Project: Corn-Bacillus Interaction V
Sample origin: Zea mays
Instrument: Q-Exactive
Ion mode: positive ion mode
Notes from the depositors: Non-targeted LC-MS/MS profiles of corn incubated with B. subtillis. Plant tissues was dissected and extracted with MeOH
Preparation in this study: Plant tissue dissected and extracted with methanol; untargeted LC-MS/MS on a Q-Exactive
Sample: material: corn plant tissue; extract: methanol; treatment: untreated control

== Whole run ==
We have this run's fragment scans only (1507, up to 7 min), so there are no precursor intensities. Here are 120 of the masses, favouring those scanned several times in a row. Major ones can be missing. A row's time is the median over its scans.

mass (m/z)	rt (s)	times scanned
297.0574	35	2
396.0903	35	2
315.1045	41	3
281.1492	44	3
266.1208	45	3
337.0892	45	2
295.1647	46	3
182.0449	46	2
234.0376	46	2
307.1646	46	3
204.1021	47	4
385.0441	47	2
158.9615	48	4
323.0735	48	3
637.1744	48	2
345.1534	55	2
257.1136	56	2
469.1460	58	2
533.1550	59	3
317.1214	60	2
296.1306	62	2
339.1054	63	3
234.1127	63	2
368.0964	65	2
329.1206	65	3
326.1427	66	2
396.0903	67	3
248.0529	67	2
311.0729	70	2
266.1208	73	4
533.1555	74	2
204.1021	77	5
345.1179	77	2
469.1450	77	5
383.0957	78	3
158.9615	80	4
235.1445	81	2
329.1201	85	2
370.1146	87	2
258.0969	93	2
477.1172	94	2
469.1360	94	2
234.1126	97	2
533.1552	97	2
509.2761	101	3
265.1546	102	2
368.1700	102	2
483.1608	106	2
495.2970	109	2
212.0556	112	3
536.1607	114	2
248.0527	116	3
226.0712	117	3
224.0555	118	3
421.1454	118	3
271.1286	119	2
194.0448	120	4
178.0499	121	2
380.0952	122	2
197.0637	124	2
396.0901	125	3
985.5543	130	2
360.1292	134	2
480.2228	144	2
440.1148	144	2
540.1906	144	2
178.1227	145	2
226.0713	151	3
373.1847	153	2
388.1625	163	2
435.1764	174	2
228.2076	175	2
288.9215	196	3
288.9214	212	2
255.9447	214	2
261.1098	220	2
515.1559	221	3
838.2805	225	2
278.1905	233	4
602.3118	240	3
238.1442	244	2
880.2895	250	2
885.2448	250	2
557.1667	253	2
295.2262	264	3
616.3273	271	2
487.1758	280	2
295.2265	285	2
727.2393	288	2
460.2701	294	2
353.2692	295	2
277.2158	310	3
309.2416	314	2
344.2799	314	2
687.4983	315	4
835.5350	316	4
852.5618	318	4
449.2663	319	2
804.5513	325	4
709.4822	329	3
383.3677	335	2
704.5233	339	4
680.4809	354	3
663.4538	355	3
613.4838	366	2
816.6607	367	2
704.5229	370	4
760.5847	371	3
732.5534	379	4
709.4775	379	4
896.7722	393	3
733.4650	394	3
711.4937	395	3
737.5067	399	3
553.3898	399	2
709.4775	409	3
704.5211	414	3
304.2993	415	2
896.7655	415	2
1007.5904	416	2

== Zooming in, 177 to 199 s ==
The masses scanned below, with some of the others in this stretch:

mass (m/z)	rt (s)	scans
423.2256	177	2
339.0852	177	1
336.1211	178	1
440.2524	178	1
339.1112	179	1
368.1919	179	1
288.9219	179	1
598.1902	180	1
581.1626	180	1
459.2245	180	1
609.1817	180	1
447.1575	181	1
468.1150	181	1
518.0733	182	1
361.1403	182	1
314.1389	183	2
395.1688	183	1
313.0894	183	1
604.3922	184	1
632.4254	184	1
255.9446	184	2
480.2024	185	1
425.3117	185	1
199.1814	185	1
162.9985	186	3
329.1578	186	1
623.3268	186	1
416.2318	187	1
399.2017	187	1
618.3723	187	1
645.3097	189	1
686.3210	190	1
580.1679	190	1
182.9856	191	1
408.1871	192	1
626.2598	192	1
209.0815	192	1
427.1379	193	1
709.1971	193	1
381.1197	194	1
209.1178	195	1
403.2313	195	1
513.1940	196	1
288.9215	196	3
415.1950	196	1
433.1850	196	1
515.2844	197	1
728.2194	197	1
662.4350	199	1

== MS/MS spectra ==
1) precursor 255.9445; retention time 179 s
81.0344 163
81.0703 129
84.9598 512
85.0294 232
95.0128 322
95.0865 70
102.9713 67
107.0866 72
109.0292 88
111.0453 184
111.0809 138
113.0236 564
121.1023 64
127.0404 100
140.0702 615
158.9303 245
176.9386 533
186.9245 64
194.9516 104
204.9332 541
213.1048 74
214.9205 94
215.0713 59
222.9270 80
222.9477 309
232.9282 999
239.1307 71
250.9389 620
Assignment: Reads as inorganic or metal-containing ion. A better scan would help confirm this.

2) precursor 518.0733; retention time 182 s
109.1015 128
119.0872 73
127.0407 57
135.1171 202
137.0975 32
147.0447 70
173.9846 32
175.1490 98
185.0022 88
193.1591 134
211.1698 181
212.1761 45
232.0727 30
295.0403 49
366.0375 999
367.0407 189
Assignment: Low-mass fragments fit 135.1171 C10H15+, 109.1015 C8H13+.

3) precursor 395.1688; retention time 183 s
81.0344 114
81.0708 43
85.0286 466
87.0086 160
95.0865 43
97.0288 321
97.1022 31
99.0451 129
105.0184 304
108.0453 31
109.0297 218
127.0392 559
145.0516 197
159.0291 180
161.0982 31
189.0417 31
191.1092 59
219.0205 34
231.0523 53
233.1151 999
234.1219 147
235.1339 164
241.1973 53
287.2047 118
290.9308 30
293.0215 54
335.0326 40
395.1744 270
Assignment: Neutral losses: C6H10O5 to 233.1151. Ion formula probably C18H28NaO8+.

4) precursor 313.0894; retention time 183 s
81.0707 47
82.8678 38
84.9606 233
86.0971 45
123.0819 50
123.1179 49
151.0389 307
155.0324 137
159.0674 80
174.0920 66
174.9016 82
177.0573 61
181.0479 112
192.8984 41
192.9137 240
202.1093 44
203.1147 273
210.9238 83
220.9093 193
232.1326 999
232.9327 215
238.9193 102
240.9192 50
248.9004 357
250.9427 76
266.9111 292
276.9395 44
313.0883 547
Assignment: Neutral losses: C5H8O4 to 181.0479. Ion formula C12H18NaO8+; adduct and structure open. A better scan would help confirm this. Much of the strong signal is not assigned to this ion.

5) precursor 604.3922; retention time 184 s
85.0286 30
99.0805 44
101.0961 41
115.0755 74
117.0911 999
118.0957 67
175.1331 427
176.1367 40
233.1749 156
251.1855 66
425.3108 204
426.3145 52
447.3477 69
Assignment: Ion C27H58NO13+, likely [M+NH4]+ of C27H54O13; structure open.
Structure candidates for C27H54O13 [M+NH4]+, most likely first: CC(O)COC(C)COC(C)COC(C)COC(C)COC(C)COC(C)COC1OC(CO)C(O)C(O)C1O (in silico) 14%; CC(CO)OCC(C)OCC(C)OCC(C)OCC(C)OCC(C)OCC(C)OC1OC(CO)C(O)C(O)C1O (in silico) 4%; other 82%

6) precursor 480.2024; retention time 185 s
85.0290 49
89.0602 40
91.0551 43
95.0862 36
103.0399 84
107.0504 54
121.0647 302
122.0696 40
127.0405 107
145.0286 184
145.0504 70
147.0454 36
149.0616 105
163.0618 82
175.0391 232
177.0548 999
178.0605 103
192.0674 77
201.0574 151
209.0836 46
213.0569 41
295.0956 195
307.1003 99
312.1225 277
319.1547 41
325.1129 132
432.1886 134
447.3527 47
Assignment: Ion C27H30NO7+, likely [M+H]+ of C27H29NO7; structure open.
Structure candidates for C27H29NO7 [M+H]+, most likely first: COc1cc(C=CC(=O)NCCc2ccc(O)cc2)ccc1OC(CO)C(O)c1ccc(O)cc1 (in silico) 16%; other 84%

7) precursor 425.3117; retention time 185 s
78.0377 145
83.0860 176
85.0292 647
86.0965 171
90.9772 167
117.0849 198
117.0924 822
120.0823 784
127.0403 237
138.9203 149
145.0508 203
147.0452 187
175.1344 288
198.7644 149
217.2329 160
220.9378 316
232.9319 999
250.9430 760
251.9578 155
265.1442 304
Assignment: Low-mass fragments fit 86.0965 C5H12N+, 85.0292 C4H5O2+, 83.0860 C6H11+. Often a marker: 86.0965 (leucine or isoleucine immonium); isomers are possible.

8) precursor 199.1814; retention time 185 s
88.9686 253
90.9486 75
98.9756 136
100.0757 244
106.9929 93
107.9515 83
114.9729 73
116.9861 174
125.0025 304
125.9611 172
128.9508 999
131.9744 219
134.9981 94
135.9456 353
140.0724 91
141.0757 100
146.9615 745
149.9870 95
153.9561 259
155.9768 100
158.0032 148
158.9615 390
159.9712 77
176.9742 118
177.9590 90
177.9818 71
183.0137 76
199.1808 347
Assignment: Ion formula probably C11H23N2O+. This spectrum alone may not be enough to confirm it. Much of the strong signal is not assigned to this ion.

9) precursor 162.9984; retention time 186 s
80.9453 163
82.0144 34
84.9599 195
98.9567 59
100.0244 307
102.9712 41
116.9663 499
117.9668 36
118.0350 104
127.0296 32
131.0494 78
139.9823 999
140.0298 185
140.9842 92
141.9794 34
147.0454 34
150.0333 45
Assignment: Reads as inorganic or metal-containing ion. A better scan would help confirm this.

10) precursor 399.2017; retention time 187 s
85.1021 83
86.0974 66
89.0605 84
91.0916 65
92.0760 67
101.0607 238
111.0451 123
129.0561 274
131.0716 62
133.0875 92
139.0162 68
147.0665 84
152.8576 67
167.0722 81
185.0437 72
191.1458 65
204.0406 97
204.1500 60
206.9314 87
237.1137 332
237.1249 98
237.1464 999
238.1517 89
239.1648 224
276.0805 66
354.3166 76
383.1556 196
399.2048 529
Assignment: Low-mass fragments fit 147.0665 C7H7N4+, 89.0605 C4H9O2+.

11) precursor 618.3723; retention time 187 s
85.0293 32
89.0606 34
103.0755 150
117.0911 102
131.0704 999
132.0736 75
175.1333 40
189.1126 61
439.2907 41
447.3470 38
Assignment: Ion formula probably C27H56NO14+.

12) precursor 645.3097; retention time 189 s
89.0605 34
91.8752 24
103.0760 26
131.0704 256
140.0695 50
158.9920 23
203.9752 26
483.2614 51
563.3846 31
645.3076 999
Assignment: Low-mass fragments fit 131.0704 C6H11O3+, 103.0760 C5H11O2+, 89.0605 C4H9O2+.

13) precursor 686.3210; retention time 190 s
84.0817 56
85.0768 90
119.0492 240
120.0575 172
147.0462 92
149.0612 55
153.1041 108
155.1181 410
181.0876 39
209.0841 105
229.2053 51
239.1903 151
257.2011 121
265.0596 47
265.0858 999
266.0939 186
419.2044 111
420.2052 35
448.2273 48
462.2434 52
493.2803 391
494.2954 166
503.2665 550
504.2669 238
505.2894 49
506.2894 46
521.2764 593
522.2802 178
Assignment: Low-mass fragments fit 155.1181 C8H15N2O+, 85.0768 C4H9N2+.

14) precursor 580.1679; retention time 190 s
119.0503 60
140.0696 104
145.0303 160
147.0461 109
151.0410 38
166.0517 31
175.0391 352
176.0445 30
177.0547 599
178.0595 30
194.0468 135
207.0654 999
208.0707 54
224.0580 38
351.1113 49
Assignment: Ion formula probably C26H30NO14+. Likely class: Cinnamic acids and derivatives. A better scan would help confirm this.

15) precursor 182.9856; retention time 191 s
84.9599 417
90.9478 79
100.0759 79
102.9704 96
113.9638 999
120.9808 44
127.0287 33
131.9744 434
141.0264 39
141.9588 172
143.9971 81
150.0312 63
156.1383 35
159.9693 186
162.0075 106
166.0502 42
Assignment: Reads as inorganic or metal-containing ion.

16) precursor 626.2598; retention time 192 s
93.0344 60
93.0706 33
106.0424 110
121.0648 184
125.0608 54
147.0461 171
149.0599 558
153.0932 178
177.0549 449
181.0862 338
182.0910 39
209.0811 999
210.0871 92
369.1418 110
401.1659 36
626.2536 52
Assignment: Ion formula probably C33H40NO11+.

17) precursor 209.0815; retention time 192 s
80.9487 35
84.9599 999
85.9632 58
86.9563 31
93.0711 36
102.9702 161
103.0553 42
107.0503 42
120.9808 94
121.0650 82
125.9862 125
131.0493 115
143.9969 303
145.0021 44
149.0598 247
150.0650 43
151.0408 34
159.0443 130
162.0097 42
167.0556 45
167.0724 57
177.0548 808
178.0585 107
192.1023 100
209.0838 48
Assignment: Neutral losses: CH4O to 177.0548, C2H4O2 to 149.0598. Ion formula probably C11H13O4+. A better scan would help confirm this. Much of the strong signal is not assigned to this ion.

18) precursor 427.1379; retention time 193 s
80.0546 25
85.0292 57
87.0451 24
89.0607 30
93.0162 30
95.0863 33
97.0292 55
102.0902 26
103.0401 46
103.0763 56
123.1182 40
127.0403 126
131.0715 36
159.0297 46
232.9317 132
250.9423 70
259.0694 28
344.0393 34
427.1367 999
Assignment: Low-mass fragments fit 97.0292 C5H5O2+, 95.0863 C7H11+, 85.0292 C4H5O2+.

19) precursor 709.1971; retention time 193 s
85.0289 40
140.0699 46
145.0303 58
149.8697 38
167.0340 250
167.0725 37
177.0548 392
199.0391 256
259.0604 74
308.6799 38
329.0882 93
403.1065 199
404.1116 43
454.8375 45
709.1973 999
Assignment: Ion C30H38NaO18+, likely [M+Na]+ of C30H38O18; structure open. Likely class: Carboxylic acids and derivatives.
Structure candidates for C30H38O18 [M+Na]+, most likely first: COc1cc(C=CC(=O)OC2C(O)C(CO)OC2(COC(C)=O)OC2OC(COC(C)=O)C(O)C(OC(C)=O)C2OC(C)=O)ccc1O 19%; COc1cc(C=CC(=O)OCC2OC(COC(C)=O)(OC3OC(COC(C)=O)C(OC(C)=O)C(O)C3OC(C)=O)C(O)C2O)ccc1O 17%; other 64%

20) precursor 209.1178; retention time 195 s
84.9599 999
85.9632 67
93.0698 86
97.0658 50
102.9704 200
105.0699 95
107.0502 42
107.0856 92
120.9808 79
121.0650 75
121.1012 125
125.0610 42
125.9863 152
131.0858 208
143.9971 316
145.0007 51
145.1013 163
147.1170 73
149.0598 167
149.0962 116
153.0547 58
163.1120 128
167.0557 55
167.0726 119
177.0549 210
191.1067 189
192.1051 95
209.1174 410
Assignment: Neutral losses: H2O to 191.1067, CH2O2 to 163.1120, C2H4O2 to 149.0962, CH2O2 + H2O to 145.1013. Ion formula C12H17O3+; adduct and structure open. Much of the strong signal is not assigned to this ion.

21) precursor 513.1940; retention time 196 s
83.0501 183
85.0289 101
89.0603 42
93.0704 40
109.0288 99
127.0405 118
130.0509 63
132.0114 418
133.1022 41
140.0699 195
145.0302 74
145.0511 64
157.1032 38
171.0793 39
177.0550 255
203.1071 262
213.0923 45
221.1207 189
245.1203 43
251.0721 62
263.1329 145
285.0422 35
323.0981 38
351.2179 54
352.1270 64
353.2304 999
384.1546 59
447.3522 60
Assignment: Low-mass fragments fit 109.0288 C6H5O2+, 85.0289 C4H5O2+.

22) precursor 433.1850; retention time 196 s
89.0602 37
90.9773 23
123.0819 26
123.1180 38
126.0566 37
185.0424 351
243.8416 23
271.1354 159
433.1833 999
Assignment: Ion C21H30NaO8+, likely [M+Na]+ of C21H30O8; structure open. Another ion of the same compound would help confirm this.

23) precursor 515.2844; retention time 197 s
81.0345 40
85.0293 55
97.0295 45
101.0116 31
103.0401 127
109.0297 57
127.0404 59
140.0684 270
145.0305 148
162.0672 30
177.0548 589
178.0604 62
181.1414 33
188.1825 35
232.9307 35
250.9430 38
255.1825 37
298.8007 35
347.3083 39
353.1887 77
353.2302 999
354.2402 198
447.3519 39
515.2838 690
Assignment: Neutral losses: C6H10O5 to 353.2302. Ion formula probably C24H44NaO10+. A better scan would help confirm this.

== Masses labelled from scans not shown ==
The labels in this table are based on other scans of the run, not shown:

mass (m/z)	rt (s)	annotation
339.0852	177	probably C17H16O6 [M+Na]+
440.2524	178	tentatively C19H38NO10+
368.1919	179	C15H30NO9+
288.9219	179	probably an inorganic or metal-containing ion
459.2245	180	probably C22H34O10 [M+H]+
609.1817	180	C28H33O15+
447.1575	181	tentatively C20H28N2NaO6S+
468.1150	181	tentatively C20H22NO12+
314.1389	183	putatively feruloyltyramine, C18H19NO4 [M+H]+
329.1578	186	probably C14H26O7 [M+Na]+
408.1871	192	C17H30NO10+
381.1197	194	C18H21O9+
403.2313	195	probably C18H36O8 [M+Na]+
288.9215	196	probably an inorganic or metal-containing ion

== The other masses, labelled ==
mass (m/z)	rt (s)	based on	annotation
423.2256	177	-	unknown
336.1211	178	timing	probably [M+Na]+ of the molecule that gives 314.1389 (putatively feruloyltyramine)
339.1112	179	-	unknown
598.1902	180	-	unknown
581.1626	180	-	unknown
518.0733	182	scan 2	unknown
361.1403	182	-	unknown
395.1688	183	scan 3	tentatively C18H28NaO8+
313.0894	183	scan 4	probably C12H18NaO8+ (the spectrum may be mixed)
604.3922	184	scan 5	probably C27H54O13 [M+NH4]+
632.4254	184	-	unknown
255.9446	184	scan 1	probably an inorganic or metal-containing ion
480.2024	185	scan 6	probably C27H29NO7 [M+H]+
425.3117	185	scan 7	unknown
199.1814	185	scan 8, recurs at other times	tentatively C11H23N2O+ (the spectrum may be mixed) (perhaps background, or a peak's tail)
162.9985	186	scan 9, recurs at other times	probably an inorganic or metal-containing ion (perhaps background, or a peak's tail)
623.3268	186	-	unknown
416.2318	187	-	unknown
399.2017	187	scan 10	unknown
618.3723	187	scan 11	tentatively C27H56NO14+
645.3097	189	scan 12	unknown
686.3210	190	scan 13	unknown
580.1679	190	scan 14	tentatively C26H30NO14+
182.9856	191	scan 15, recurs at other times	probably an inorganic or metal-containing ion (perhaps background, or a peak's tail)
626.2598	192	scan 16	tentatively C33H40NO11+
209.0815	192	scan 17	tentatively C11H13O4+ (the spectrum may be mixed)
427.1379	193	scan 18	unknown
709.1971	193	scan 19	probably C30H38O18 [M+Na]+
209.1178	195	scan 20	probably C12H17O3+ (the spectrum may be mixed)
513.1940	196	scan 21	unknown
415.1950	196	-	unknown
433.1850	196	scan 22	probably C21H30O8 [M+Na]+
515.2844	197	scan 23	tentatively C24H44NaO10+
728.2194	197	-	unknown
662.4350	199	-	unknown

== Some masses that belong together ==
- At 183 s, 2 masses probably come from one molecule, putatively feruloyltyramine (C18H19NO4): 314.1389 [M+H]+ and 336.1211 [M+Na]+.